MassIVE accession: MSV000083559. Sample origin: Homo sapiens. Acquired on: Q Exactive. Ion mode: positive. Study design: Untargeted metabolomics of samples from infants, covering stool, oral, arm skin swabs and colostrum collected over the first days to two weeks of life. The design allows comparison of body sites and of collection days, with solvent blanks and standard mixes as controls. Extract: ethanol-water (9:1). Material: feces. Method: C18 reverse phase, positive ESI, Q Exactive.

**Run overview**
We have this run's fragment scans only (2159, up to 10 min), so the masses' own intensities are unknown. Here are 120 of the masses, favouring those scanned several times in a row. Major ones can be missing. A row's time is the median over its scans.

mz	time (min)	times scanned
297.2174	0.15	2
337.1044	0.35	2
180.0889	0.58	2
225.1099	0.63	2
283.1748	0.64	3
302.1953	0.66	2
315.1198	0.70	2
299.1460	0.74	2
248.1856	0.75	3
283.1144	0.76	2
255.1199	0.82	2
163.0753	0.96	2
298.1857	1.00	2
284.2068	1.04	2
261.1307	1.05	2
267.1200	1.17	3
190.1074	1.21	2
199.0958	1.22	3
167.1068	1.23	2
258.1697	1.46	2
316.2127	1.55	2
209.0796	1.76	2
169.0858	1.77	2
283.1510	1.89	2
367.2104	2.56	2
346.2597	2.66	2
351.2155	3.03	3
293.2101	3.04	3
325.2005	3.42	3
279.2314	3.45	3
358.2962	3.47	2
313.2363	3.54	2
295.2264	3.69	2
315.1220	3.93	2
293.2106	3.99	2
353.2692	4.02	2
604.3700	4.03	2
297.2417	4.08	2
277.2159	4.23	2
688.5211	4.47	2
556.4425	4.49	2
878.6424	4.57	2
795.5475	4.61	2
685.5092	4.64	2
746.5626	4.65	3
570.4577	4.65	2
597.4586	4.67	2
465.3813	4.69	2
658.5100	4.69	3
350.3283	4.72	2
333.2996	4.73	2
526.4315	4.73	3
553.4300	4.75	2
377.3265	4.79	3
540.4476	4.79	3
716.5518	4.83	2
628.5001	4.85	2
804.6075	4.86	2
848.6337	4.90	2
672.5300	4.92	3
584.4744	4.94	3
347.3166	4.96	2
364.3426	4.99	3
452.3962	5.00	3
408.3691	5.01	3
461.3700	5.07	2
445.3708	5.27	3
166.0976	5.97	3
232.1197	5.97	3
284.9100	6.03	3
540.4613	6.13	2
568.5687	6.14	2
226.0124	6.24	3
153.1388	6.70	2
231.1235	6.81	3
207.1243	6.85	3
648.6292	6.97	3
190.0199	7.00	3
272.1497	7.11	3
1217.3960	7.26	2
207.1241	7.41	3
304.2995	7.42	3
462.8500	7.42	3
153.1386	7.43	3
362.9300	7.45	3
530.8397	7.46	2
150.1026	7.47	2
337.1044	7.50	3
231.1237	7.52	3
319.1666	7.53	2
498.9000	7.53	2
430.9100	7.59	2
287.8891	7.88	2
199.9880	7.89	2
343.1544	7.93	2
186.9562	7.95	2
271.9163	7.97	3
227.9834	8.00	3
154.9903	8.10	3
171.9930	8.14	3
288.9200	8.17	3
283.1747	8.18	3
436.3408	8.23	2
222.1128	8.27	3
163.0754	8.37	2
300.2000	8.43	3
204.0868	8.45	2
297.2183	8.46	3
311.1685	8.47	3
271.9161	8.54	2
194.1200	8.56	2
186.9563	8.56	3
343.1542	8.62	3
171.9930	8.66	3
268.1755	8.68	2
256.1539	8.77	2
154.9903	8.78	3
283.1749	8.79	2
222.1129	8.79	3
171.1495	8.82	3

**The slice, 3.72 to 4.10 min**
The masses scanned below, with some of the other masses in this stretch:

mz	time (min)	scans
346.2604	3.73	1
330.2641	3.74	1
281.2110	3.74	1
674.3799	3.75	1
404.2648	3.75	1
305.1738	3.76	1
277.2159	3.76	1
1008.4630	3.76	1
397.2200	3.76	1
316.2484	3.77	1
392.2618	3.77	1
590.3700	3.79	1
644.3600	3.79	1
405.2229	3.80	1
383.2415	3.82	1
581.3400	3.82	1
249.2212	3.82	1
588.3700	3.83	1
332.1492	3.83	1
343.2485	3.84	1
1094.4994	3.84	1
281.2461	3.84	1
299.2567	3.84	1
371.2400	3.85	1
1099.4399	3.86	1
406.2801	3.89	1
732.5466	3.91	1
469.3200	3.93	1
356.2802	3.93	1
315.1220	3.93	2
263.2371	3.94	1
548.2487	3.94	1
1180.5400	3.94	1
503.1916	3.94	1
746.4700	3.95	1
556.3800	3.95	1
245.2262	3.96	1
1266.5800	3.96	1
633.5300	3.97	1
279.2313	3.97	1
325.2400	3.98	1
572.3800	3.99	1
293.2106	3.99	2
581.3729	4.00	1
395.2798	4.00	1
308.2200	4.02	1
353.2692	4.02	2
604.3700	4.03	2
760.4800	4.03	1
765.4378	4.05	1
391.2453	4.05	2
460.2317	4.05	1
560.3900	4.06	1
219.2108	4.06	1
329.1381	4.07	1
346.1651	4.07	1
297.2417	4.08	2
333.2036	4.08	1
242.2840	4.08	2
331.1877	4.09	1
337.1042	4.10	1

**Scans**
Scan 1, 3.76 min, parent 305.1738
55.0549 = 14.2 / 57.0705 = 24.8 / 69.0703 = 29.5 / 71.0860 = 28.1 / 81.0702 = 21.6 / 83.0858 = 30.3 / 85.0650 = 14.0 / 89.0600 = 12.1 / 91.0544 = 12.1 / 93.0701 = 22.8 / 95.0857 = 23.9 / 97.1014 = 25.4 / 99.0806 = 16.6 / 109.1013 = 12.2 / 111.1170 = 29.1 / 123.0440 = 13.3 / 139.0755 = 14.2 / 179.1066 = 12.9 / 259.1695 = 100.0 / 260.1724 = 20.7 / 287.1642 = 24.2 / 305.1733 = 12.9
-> Tentative composition C18H25O4+. Estimated probability 0.56.
Peaks:
- 55.0549: C4H7+
- 57.0705: C4H9+
- 69.0703: C5H9+
- 71.0860: C5H11+
- 81.0702: C6H9+
- 83.0858: C6H11+
- 85.0650: C5H9O+
- 91.0544: C7H7+
- 93.0701: C7H9+
- 95.0857: C7H11+
- 97.1014: C7H13+
- 99.0806: C6H11O+
- 109.1013: C8H13+
- 111.1170: C8H15+
- 123.0440: C7H7O2+
- 139.0755: C8H11O2+
- 179.1066: C11H15O2+
- 259.1695: C17H23O2+ loss of CH2O2
- 287.1642: C18H23O3+ loss of H2O
- 305.1733: precursor

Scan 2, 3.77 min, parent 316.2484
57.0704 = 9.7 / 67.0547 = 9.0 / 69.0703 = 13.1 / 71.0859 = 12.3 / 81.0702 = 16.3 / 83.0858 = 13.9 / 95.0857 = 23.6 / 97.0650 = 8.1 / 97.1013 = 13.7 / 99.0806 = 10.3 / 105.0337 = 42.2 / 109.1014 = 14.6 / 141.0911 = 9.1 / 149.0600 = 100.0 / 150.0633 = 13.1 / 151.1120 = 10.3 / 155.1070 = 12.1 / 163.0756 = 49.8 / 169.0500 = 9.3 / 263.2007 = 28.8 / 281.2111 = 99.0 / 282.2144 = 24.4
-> C17H34NO4+; most likely C17H30O4 as [M+NH4]+. No structure assigned. Estimated probability 0.99.
Peaks:
- 57.0704: C4H9+
- 67.0547: C5H7+
- 69.0703: C5H9+
- 71.0859: C5H11+
- 81.0702: C6H9+
- 83.0858: C6H11+
- 95.0857: C7H11+
- 97.0650: C6H9O+
- 97.1013: C7H13+
- 99.0806: C6H11O+
- 105.0337: C7H5O+
- 109.1014: C8H13+
- 141.0911: C8H13O2+
- 149.0600: C9H9O2+
- 151.1120: C10H15O+
- 155.1070: C9H15O2+
- 163.0756: C10H11O2+
- 263.2007: C17H27O2+ loss of 2 H2O + NH3
- 281.2111: C17H29O3+ loss of H2O + NH3

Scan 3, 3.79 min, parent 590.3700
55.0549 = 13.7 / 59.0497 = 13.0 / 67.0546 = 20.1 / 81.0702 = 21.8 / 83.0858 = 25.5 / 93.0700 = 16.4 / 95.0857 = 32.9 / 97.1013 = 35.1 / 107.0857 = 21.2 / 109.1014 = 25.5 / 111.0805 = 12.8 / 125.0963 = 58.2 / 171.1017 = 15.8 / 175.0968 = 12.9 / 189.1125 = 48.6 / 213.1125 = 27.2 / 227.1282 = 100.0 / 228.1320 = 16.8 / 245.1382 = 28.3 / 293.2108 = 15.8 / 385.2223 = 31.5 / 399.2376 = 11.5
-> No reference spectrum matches. Candidate ion formulas, none certain: C33H52NO8+, score 0.33. By mass alone: 109.1014 C8H13+, 107.0857 C8H11+, 97.1013 C7H13+, 95.0857 C7H11+, 93.0700 C7H9+, 83.0858 C6H11+, 81.0702 C6H9+, 67.0546 C5H7+, 59.0497 C3H7O+, 55.0549 C4H7+.

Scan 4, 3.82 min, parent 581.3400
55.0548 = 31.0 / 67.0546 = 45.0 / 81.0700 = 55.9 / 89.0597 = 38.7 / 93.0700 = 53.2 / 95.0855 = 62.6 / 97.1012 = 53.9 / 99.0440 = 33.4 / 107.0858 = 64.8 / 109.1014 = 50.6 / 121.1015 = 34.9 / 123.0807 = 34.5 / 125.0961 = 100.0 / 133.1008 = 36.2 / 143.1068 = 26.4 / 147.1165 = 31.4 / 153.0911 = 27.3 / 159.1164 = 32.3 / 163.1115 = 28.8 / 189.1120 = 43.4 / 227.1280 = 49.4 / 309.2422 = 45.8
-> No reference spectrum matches. No formula scored well. By mass alone: 159.1164 C12H15+, 147.1165 C11H15+, 133.1008 C10H13+, 121.1015 C9H13+, 109.1014 C8H13+, 107.0858 C8H11+, 97.1012 C7H13+, 95.0855 C7H11+, 93.0700 C7H9+, 89.0597 C4H9O2+, 81.0700 C6H9+, 67.0546 C5H7+, 55.0548 C4H7+. Commonly read as 89.0597 (polyethylene glycol unit), though other structures fit.

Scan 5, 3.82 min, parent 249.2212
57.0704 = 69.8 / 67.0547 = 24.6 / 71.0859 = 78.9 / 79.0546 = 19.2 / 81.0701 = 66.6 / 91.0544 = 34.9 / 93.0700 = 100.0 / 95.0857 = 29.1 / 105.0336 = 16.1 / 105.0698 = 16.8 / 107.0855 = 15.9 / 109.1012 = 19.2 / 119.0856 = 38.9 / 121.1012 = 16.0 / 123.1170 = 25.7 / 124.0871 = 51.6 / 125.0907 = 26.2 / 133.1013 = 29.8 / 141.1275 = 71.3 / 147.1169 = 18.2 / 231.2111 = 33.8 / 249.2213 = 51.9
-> The ion is C17H29O+. Estimated probability 0.99.
Peaks:
- 57.0704: C4H9+
- 67.0547: C5H7+
- 71.0859: C5H11+
- 79.0546: C6H7+
- 81.0701: C6H9+
- 91.0544: C7H7+
- 93.0700: C7H9+
- 95.0857: C7H11+
- 105.0698: C8H9+
- 107.0855: C8H11+
- 109.1012: C8H13+
- 119.0856: C9H11+
- 121.1012: C9H13+
- 123.1170: C9H15+
- 133.1013: C10H13+
- 141.1275: C9H17O+
- 147.1169: C11H15+
- 231.2111: C17H27+ loss of H2O
- 249.2213: precursor

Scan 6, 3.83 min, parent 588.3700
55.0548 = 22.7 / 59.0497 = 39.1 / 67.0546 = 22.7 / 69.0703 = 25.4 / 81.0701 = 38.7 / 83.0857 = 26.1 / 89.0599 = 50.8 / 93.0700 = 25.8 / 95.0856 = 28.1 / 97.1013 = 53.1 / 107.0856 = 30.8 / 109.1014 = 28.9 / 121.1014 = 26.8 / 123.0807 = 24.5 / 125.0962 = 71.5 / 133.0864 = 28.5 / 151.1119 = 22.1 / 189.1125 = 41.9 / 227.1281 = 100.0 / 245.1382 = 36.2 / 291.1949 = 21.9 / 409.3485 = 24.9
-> C30H54NO10+; most likely C30H50O10 as [M+NH4]+. No structure assigned. Estimated probability 0.83.
Peaks:
- 55.0548: C4H7+
- 59.0497: C3H7O+
- 67.0546: C5H7+
- 69.0703: C5H9+
- 81.0701: C6H9+
- 83.0857: C6H11+
- 89.0599: C4H9O2+
- 93.0700: C7H9+
- 95.0856: C7H11+
- 97.1013: C7H13+
- 107.0856: C8H11+
- 109.1014: C8H13+
- 121.1014: C9H13+
- 123.0807: C8H11O+
- 125.0962: C8H13O+
- 133.0864: C6H13O3+
- 151.1119: C10H15O+
- 189.1125: C9H17O4+
- 227.1281: C12H19O4+
- 245.1382: C12H21O5+
- 291.1949: C18H27O3+
- 409.3485: C29H45O+

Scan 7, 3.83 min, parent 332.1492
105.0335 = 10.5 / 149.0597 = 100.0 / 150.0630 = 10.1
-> Tentatively Diethylene glycol dibenzoate, O=C(OCCOCCOC(=O)c1ccccc1)c1ccccc1 (C18H18O5, [M+NH4]+). Estimated probability 0.70. Class: Benzene and substituted derivatives.
Peaks:
- 105.0335: C7H5O+
- 149.0597: C9H9O2+
Chance of each structure for C18H18O5 [M+NH4]+:
- Diethylene glycol dibenzoate, O=C(OCCOCCOC(=O)c1ccccc1)c1ccccc1 (70%)
- none of these (30%)

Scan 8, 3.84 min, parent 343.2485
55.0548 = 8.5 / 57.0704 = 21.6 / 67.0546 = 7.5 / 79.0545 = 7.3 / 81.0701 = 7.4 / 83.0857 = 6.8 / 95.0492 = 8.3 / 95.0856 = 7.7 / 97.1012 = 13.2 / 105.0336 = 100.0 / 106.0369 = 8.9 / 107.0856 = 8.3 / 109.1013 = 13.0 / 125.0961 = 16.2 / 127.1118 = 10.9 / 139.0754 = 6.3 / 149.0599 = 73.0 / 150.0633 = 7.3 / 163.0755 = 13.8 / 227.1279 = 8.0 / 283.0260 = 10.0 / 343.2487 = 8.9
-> C19H35O5+; most likely C19H34O5 as [M+H]+. No structure assigned. A better scan would help confirm this. Estimated probability 0.70.
Peaks:
- 55.0548: C4H7+
- 57.0704: C4H9+
- 67.0546: C5H7+
- 79.0545: C6H7+
- 81.0701: C6H9+
- 83.0857: C6H11+
- 95.0492: C6H7O+
- 95.0856: C7H11+
- 97.1012: C7H13+
- 105.0336: C7H5O+
- 107.0856: C8H11+
- 109.1013: C8H13+
- 125.0961: C8H13O+
- 127.1118: C8H15O+
- 139.0754: C8H11O2+
- 149.0599: C9H9O2+
- 163.0755: C10H11O2+
- 227.1279: C12H19O4+
- 343.2487: precursor

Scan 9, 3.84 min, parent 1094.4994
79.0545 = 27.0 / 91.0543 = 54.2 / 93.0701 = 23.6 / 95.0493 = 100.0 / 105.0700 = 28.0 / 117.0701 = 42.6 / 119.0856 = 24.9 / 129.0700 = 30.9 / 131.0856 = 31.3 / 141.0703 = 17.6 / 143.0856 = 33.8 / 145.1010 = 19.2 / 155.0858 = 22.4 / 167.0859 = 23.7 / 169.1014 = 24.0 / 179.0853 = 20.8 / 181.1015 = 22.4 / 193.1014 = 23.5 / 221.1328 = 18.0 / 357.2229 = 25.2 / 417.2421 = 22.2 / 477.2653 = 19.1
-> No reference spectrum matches. No formula scored well. By mass alone: 169.1014 C13H13+, 155.0858 C12H11+, 145.1010 C11H13+, 143.0856 C11H11+, 141.0703 C11H9+, 131.0856 C10H11+, 129.0700 C10H9+, 119.0856 C9H11+, 117.0701 C9H9+, 105.0700 C8H9+, 93.0701 C7H9+, 91.0543 C7H7+, 79.0545 C6H7+. Commonly read as 91.0543 (benzyl or tropylium), though other structures fit.

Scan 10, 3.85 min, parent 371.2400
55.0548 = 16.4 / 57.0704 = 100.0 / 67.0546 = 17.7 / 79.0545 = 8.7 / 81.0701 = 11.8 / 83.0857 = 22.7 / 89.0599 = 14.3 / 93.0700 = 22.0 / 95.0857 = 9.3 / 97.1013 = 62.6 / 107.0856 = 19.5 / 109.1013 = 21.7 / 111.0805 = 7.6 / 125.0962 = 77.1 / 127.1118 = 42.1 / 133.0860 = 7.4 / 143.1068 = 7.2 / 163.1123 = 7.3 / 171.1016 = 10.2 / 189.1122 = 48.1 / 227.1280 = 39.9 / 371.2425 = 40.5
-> Tentative composition C20H35O6+. Estimated probability 0.88.
Peaks:
- 55.0548: C4H7+
- 57.0704: C4H9+
- 67.0546: C5H7+
- 79.0545: C6H7+
- 81.0701: C6H9+
- 83.0857: C6H11+
- 89.0599: C4H9O2+
- 93.0700: C7H9+
- 95.0857: C7H11+
- 97.1013: C7H13+
- 107.0856: C8H11+
- 109.1013: C8H13+
- 111.0805: C7H11O+
- 125.0962: C8H13O+
- 127.1118: C8H15O+
- 133.0860: C6H13O3+
- 143.1068: C8H15O2+
- 163.1123: C11H15O+
- 171.1016: C9H15O3+
- 189.1122: C9H17O4+
- 227.1280: C12H19O4+
- 371.2425: precursor

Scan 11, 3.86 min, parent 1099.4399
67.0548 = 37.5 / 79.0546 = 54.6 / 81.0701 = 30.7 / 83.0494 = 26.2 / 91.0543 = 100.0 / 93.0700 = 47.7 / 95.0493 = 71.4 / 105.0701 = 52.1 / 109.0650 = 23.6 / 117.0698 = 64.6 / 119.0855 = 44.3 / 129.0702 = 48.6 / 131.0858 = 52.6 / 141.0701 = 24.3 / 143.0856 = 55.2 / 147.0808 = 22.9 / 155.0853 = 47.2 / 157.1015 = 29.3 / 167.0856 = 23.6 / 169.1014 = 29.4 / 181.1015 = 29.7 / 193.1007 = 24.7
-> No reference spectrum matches. No formula scored well. By mass alone: 169.1014 C13H13+, 157.1015 C12H13+, 155.0853 C12H11+, 143.0856 C11H11+, 141.0701 C11H9+, 131.0858 C10H11+, 129.0702 C10H9+, 119.0855 C9H11+, 117.0698 C9H9+, 105.0701 C8H9+, 93.0700 C7H9+, 91.0543 C7H7+, 81.0701 C6H9+, 79.0546 C6H7+, 67.0548 C5H7+. Commonly read as 91.0543 (benzyl or tropylium), though other structures fit.

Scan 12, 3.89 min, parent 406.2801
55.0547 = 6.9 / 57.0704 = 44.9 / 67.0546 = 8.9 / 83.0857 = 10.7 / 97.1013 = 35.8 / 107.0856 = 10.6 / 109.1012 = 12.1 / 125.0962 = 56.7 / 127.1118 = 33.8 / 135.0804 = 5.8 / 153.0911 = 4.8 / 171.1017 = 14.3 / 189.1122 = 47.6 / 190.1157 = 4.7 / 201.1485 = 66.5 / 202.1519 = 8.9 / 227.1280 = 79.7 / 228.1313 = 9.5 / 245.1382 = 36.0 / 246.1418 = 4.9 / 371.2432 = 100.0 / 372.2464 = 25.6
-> Tentative composition C20H40NO7+.
Peaks:
- 55.0547: C4H7+
- 57.0704: C4H9+
- 67.0546: C5H7+
- 83.0857: C6H11+
- 97.1013: C7H13+
- 107.0856: C8H11+
- 109.1012: C8H13+
- 125.0962: C8H13O+
- 127.1118: C8H15O+
- 135.0804: C9H11O+
- 153.0911: C9H13O2+
- 171.1017: C9H15O3+
- 189.1122: C9H17O4+
- 201.1485: C11H21O3+
- 245.1382: C12H21O5+
- 371.2432: C20H35O6+ loss of H2O + NH3

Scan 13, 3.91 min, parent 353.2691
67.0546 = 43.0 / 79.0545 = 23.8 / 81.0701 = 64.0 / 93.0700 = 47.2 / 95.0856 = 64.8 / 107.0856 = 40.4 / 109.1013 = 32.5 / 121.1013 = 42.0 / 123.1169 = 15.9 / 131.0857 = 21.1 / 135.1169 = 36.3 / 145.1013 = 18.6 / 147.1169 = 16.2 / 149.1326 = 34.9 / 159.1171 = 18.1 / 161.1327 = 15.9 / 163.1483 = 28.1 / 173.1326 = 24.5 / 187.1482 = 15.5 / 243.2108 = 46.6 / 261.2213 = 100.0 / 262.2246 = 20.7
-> A weak lead: MG 18:3, C21H36O4, [M+H]+. Estimated probability 0.57.
Peaks:
- 67.0546: C5H7+
- 79.0545: C6H7+
- 81.0701: C6H9+
- 93.0700: C7H9+
- 95.0856: C7H11+
- 107.0856: C8H11+
- 109.1013: C8H13+
- 121.1013: C9H13+
- 123.1169: C9H15+
- 131.0857: C10H11+
- 135.1169: C10H15+
- 145.1013: C11H13+
- 147.1169: C11H15+
- 149.1326: C11H17+
- 159.1171: C12H15+
- 161.1327: C12H17+
- 163.1483: C12H19+
- 173.1326: C13H17+
- 187.1482: C14H19+
- 243.2108: C18H27+
- 261.2213: C18H29O+ loss of C3H8O3

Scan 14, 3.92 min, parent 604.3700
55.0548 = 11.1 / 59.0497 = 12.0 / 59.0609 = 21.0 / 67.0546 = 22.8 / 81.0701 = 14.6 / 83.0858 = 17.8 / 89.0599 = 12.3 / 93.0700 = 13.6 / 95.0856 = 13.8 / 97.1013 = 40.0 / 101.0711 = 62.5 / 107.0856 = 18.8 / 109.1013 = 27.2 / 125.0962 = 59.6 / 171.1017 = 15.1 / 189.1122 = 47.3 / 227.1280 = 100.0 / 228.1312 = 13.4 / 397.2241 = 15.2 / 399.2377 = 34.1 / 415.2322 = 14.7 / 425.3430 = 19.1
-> Tentative composition C30H54NO11+.
Peaks:
- 55.0548: C4H7+
- 59.0497: C3H7O+
- 67.0546: C5H7+
- 81.0701: C6H9+
- 83.0858: C6H11+
- 89.0599: C4H9O2+
- 93.0700: C7H9+
- 95.0856: C7H11+
- 97.1013: C7H13+
- 107.0856: C8H11+
- 109.1013: C8H13+
- 125.0962: C8H13O+
- 171.1017: C9H15O3+
- 189.1122: C9H17O4+
- 227.1280: C12H19O4+
- 397.2241: C21H33O7+
- 399.2377: C21H35O7+
- 415.2322: C21H35O8+
- 425.3430: C29H45O2+

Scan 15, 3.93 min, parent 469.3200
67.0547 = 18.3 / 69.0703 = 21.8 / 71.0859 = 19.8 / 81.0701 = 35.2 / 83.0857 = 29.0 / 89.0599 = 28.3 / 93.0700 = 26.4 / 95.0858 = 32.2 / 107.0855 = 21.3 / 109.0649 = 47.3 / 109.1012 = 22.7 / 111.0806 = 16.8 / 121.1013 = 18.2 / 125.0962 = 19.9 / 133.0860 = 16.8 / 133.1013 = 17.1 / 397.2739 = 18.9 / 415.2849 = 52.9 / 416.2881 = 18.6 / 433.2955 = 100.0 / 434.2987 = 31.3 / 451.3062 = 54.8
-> Tentative composition C23H49O7S+. A better scan would help confirm this. Estimated probability 0.72.
Peaks:
- 67.0547: C5H7+
- 69.0703: C5H9+
- 71.0859: C5H11+
- 81.0701: C6H9+
- 83.0857: C6H11+
- 89.0599: C4H9O2+
- 93.0700: C7H9+
- 95.0858: C7H11+
- 107.0855: C8H11+
- 109.0649: C7H9O+
- 109.1012: C8H13+
- 111.0806: C7H11O+
- 121.1013: C9H13+
- 125.0962: C8H13O+
- 133.0860: C6H13O3+
- 133.1013: C10H13+
- 433.2955: C23H45O5S+ loss of 2 H2O
- 451.3062: C23H47O6S+ loss of H2O
Chance of each structure for C23H48O7S [M+H]+:
- OCCOCCOCCOCCOCCOCCOCCCCCCCCCCCS (30%)
- CCCCCCCCCCC(S)OCCOCCOCCOCCOCCOCCO (3%)
- none of these (67%)

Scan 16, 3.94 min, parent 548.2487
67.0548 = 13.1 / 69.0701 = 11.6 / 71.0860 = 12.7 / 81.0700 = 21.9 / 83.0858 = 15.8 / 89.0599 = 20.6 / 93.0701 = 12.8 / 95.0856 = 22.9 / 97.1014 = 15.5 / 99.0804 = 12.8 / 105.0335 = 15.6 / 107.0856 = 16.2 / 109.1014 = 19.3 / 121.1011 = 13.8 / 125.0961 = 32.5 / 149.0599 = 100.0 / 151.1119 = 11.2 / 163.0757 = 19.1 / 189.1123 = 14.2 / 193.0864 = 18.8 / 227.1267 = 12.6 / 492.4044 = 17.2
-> Tentative composition C28H38NO10+. Estimated probability 0.57.
Peaks:
- 67.0548: C5H7+
- 69.0701: C5H9+
- 71.0860: C5H11+
- 81.0700: C6H9+
- 83.0858: C6H11+
- 89.0599: C4H9O2+
- 93.0701: C7H9+
- 95.0856: C7H11+
- 97.1014: C7H13+
- 99.0804: C6H11O+
- 105.0335: C7H5O+
- 107.0856: C8H11+
- 109.1014: C8H13+
- 121.1011: C9H13+
- 125.0961: C8H13O+
- 149.0599: C9H9O2+
- 151.1119: C10H15O+
- 163.0757: C10H11O2+
- 189.1123: C9H17O4+
- 193.0864: C11H13O3+
- 227.1267: C12H19O4+

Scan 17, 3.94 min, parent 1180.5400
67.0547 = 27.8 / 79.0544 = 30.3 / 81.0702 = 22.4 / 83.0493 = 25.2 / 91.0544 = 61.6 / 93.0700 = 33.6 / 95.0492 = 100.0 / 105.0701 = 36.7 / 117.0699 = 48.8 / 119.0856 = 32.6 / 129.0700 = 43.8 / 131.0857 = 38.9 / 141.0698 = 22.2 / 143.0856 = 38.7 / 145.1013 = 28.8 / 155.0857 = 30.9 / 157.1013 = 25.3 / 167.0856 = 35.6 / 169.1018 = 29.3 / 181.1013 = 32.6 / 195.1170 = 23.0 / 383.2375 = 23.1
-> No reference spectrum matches. No formula scored well. By mass alone: 169.1018 C13H13+, 157.1013 C12H13+, 155.0857 C12H11+, 145.1013 C11H13+, 143.0856 C11H11+, 141.0698 C11H9+, 131.0857 C10H11+, 129.0700 C10H9+, 119.0856 C9H11+, 117.0699 C9H9+, 105.0701 C8H9+, 93.0700 C7H9+, 91.0544 C7H7+, 81.0702 C6H9+, 79.0544 C6H7+, 67.0547 C5H7+. Commonly read as 91.0544 (benzyl or tropylium), though other structures fit.

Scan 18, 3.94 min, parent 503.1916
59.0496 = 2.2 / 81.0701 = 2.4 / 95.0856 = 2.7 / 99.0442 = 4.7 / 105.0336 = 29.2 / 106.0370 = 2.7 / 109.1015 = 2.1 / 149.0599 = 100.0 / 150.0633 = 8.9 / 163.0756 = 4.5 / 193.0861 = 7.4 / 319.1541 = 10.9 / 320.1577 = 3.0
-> C26H31O10+; most likely C26H30O10 as [M+H]+. No structure assigned. Estimated probability 0.93.
Peaks:
- 99.0442: C5H7O2+
- 105.0336: C7H5O+
- 149.0599: C9H9O2+
- 163.0756: C10H11O2+
- 193.0861: C11H13O3+
- 319.1541: C18H23O5+
Chance of each structure for C26H30O10 [M+H]+:
- O=C(CCC(=O)OCCOCCOC(=O)c1ccccc1)OCCOCCOC(=O)c1ccccc1 (in silico) (22%)
- none of these (78%)

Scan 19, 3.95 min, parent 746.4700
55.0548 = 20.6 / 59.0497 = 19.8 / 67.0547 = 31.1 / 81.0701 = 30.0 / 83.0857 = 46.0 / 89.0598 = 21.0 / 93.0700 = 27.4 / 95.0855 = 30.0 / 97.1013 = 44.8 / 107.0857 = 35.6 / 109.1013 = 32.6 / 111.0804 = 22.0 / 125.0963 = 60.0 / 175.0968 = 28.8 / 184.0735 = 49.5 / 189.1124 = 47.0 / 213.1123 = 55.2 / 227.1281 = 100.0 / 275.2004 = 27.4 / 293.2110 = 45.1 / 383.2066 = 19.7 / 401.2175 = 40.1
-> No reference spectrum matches. Candidate ion formulas, none certain: C38H68NO13+, score 0.16. By mass alone: 109.1013 C8H13+, 107.0857 C8H11+, 97.1013 C7H13+, 95.0855 C7H11+, 93.0700 C7H9+, 89.0598 C4H9O2+, 83.0857 C6H11+, 81.0701 C6H9+, 67.0547 C5H7+, 59.0497 C3H7O+, 55.0548 C4H7+. Commonly read as 89.0598 (polyethylene glycol unit), though other structures fit.

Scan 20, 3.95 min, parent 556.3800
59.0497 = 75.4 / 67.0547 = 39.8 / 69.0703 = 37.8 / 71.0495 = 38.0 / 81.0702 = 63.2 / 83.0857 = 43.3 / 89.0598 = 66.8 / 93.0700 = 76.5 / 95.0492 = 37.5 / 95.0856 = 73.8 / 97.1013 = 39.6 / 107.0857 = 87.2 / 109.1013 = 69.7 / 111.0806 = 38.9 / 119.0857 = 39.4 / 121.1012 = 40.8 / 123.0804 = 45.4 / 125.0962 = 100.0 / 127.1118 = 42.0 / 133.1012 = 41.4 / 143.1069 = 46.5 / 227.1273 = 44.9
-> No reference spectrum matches. No formula scored well. By mass alone: 133.1012 C10H13+, 121.1012 C9H13+, 119.0857 C9H11+, 109.1013 C8H13+, 107.0857 C8H11+, 97.1013 C7H13+, 95.0856 C7H11+, 93.0700 C7H9+, 89.0598 C4H9O2+, 83.0857 C6H11+, 81.0702 C6H9+, 69.0703 C5H9+, 67.0547 C5H7+, 59.0497 C3H7O+. Commonly read as 89.0598 (polyethylene glycol unit), though other structures fit.

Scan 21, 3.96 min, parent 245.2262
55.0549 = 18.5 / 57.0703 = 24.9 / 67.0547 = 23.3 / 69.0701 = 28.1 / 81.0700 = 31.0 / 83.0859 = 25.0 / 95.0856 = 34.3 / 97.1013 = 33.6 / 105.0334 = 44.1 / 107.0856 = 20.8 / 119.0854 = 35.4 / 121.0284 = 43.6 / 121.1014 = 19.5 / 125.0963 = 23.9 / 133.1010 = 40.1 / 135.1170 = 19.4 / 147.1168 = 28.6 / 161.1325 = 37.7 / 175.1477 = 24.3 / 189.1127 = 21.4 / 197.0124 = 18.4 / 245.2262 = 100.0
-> The ion is C18H29+. Estimated probability 0.93.
Peaks:
- 55.0549: C4H7+
- 57.0703: C4H9+
- 67.0547: C5H7+
- 69.0701: C5H9+
- 81.0700: C6H9+
- 83.0859: C6H11+
- 95.0856: C7H11+
- 97.1013: C7H13+
- 107.0856: C8H11+
- 119.0854: C9H11+
- 121.1014: C9H13+
- 133.1010: C10H13+
- 135.1170: C10H15+
- 147.1168: C11H15+ loss of C7H14
- 161.1325: C12H17+ loss of C6H12
- 175.1477: C13H19+ loss of C5H10
- 245.2262: precursor

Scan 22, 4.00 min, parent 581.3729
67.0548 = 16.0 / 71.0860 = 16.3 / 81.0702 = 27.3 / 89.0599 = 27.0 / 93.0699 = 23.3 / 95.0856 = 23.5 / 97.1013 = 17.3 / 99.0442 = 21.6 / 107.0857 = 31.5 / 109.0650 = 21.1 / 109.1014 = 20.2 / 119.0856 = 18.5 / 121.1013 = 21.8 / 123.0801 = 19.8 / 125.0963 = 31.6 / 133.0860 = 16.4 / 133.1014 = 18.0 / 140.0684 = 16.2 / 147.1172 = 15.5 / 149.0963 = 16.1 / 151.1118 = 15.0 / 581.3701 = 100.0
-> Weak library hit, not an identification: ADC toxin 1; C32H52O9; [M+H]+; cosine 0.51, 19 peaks. No formula scored well. By mass alone: 147.1172 C11H15+, 133.1014 C10H13+, 121.1013 C9H13+, 119.0856 C9H11+, 109.1014 C8H13+, 107.0857 C8H11+, 97.1013 C7H13+, 95.0856 C7H11+, 93.0699 C7H9+, 89.0599 C4H9O2+, 81.0702 C6H9+, 71.0860 C5H11+, 67.0548 C5H7+. Commonly read as 89.0599 (polyethylene glycol unit), though other structures fit.

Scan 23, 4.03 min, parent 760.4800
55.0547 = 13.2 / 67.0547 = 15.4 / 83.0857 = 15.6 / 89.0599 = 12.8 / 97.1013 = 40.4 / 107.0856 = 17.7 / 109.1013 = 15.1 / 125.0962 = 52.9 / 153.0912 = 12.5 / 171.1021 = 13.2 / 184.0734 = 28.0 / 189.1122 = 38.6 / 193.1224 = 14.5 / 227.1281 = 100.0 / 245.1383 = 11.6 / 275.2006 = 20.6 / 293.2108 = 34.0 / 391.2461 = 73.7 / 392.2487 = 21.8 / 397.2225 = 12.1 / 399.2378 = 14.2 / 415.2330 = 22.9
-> C39H70NO13+; most likely C39H66O13 as [M+NH4]+. No structure assigned. Estimated probability 0.93.
Peaks:
- 55.0547: C4H7+
- 67.0547: C5H7+
- 83.0857: C6H11+
- 89.0599: C4H9O2+
- 97.1013: C7H13+
- 107.0856: C8H11+
- 109.1013: C8H13+
- 125.0962: C8H13O+
- 153.0912: C9H13O2+
- 171.1021: C9H15O3+
- 189.1122: C9H17O4+
- 193.1224: C12H17O2+
- 227.1281: C12H19O4+
- 245.1383: C12H21O5+
- 275.2006: C18H27O2+
- 293.2108: C18H29O3+
- 391.2461: C23H35O5+
- 397.2225: C21H33O7+
- 399.2378: C21H35O7+
- 415.2330: C21H35O8+

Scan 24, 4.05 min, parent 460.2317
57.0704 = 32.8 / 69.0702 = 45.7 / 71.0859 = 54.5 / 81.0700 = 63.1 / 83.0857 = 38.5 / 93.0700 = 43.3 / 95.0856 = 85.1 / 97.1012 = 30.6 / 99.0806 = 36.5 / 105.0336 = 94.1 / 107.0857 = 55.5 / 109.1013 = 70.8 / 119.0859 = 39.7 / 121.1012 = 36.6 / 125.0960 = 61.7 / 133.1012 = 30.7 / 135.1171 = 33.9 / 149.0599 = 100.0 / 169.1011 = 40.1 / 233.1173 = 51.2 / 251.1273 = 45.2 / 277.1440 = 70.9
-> C25H34NO7+; most likely C25H30O7 as [M+NH4]+. No structure assigned. Estimated probability 0.92. Class: Benzene and substituted derivatives.
Peaks:
- 57.0704: C4H9+
- 69.0702: C5H9+
- 71.0859: C5H11+
- 81.0700: C6H9+
- 83.0857: C6H11+
- 93.0700: C7H9+
- 95.0856: C7H11+
- 97.1012: C7H13+
- 99.0806: C6H11O+
- 105.0336: C7H5O+
- 107.0857: C8H11+
- 109.1013: C8H13+
- 119.0859: C9H11+
- 121.1012: C9H13+
- 125.0960: C8H13O+
- 133.1012: C10H13+
- 135.1171: C10H15+
- 149.0599: C9H9O2+
- 169.1011: C13H13+
- 233.1173: C14H17O3+
- 251.1273: C14H19O4+
- 277.1440: C16H21O4+

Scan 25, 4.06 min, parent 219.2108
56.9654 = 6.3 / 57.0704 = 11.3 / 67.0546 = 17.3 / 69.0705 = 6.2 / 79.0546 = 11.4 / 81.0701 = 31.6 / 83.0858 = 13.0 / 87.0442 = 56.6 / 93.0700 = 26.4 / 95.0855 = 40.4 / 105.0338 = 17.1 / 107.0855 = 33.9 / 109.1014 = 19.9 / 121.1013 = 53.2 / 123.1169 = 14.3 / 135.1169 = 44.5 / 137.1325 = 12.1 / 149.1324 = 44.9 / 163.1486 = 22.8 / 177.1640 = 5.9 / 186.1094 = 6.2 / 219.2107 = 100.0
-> The ion is C16H27+. Estimated probability 0.94.
Peaks:
- 57.0704: C4H9+
- 67.0546: C5H7+
- 69.0705: C5H9+
- 79.0546: C6H7+
- 81.0701: C6H9+
- 83.0858: C6H11+
- 93.0700: C7H9+
- 95.0855: C7H11+
- 107.0855: C8H11+
- 109.1014: C8H13+
- 121.1013: C9H13+ loss of C7H14
- 123.1169: C9H15+ loss of C7H12
- 135.1169: C10H15+ loss of C6H12
- 137.1325: C10H17+ loss of C6H10
- 149.1324: C11H17+ loss of C5H10
- 163.1486: C12H19+ loss of C4H8
- 177.1640: C13H21+ loss of C3H6
- 219.2107: precursor

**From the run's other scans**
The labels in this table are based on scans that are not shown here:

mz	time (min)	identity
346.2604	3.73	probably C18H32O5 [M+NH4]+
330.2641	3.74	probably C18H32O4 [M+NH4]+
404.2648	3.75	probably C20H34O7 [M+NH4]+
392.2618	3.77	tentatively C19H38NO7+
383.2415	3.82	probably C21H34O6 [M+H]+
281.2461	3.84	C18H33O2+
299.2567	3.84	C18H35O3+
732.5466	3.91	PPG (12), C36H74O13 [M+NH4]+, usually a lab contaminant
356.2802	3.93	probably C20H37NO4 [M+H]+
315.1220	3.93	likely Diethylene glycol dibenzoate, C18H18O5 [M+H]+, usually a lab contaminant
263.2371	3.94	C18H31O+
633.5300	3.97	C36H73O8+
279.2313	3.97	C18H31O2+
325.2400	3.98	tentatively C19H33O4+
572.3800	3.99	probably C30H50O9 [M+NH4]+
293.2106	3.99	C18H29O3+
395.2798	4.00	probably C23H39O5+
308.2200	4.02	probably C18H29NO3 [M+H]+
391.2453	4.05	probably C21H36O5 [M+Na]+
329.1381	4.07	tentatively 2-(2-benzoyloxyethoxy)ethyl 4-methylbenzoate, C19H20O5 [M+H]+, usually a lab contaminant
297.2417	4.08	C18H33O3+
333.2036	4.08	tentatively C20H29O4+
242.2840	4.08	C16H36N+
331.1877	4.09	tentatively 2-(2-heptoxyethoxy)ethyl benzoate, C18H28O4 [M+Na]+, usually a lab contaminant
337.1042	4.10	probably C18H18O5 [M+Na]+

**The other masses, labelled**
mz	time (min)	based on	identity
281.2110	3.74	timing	probably [M+H-H2O]+ of the molecule that gives 316.2484 (C17H30O4)
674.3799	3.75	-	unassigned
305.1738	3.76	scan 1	tentatively C18H25O4+
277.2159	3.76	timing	probably [M+H-2H2O]+ of the molecule that gives 330.2641 (C18H32O4)
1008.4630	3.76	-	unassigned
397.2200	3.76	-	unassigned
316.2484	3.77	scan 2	probably C17H30O4 [M+NH4]+
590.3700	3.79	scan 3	unassigned
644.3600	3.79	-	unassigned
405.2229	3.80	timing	probably [M+Na]+ of the molecule that gives 383.2415 (C21H34O6)
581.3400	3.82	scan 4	unassigned
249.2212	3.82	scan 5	C17H29O+
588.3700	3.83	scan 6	probably C30H50O10 [M+NH4]+
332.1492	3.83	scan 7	tentatively Diethylene glycol dibenzoate, C18H18O5 [M+NH4]+, usually a lab contaminant
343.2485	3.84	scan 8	probably C19H34O5 [M+H]+
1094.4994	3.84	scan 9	unassigned
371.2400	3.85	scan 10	tentatively C20H35O6+
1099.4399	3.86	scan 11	unassigned
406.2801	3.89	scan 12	tentatively C20H40NO7+
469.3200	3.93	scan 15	tentatively C23H49O7S+
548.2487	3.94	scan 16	tentatively C28H38NO10+
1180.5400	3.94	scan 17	unassigned
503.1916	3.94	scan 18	probably C26H30O10 [M+H]+
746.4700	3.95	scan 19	unassigned
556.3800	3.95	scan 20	unassigned
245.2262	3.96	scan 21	C18H29+
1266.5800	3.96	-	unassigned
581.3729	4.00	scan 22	unassigned
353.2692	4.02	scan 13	tentatively MG 18:3, C21H36O4 [M+H]+
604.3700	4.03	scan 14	tentatively C30H54NO11+
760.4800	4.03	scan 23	probably C39H66O13 [M+NH4]+
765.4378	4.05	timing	probably [M+Na]+ of the molecule that gives 760.4800 (C39H66O13)
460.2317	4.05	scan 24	probably C25H30O7 [M+NH4]+
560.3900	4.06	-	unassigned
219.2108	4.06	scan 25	C16H27+
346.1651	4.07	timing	probably [M+NH4]+ of the molecule that gives 329.1381 (tentatively 2-(2-benzoyloxyethoxy)ethyl 4-methylbenzoate), usually a lab contaminant

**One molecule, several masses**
- At 3.74 min, 2 masses probably come from one molecule, C18H32O4: 330.2641 [M+NH4]+ and 277.2159 [M+H-2H2O]+.
- At 3.77 min, 2 masses probably come from one molecule, C17H30O4: 316.2484 [M+NH4]+ and 281.2110 [M+H-H2O]+.
- At 3.82 min, 2 masses probably come from one molecule, C21H34O6: 383.2415 [M+H]+ and 405.2229 [M+Na]+.
- At 4.03 min, 2 masses probably come from one molecule, C39H66O13: 760.4800 [M+NH4]+ and 765.4378 [M+Na]+.
- At 4.07 min, 2 masses probably come from one molecule, tentatively 2-(2-benzoyloxyethoxy)ethyl 4-methylbenzoate (C19H20O5), usually a lab contaminant: 329.1381 [M+H]+ and 346.1651 [M+NH4]+.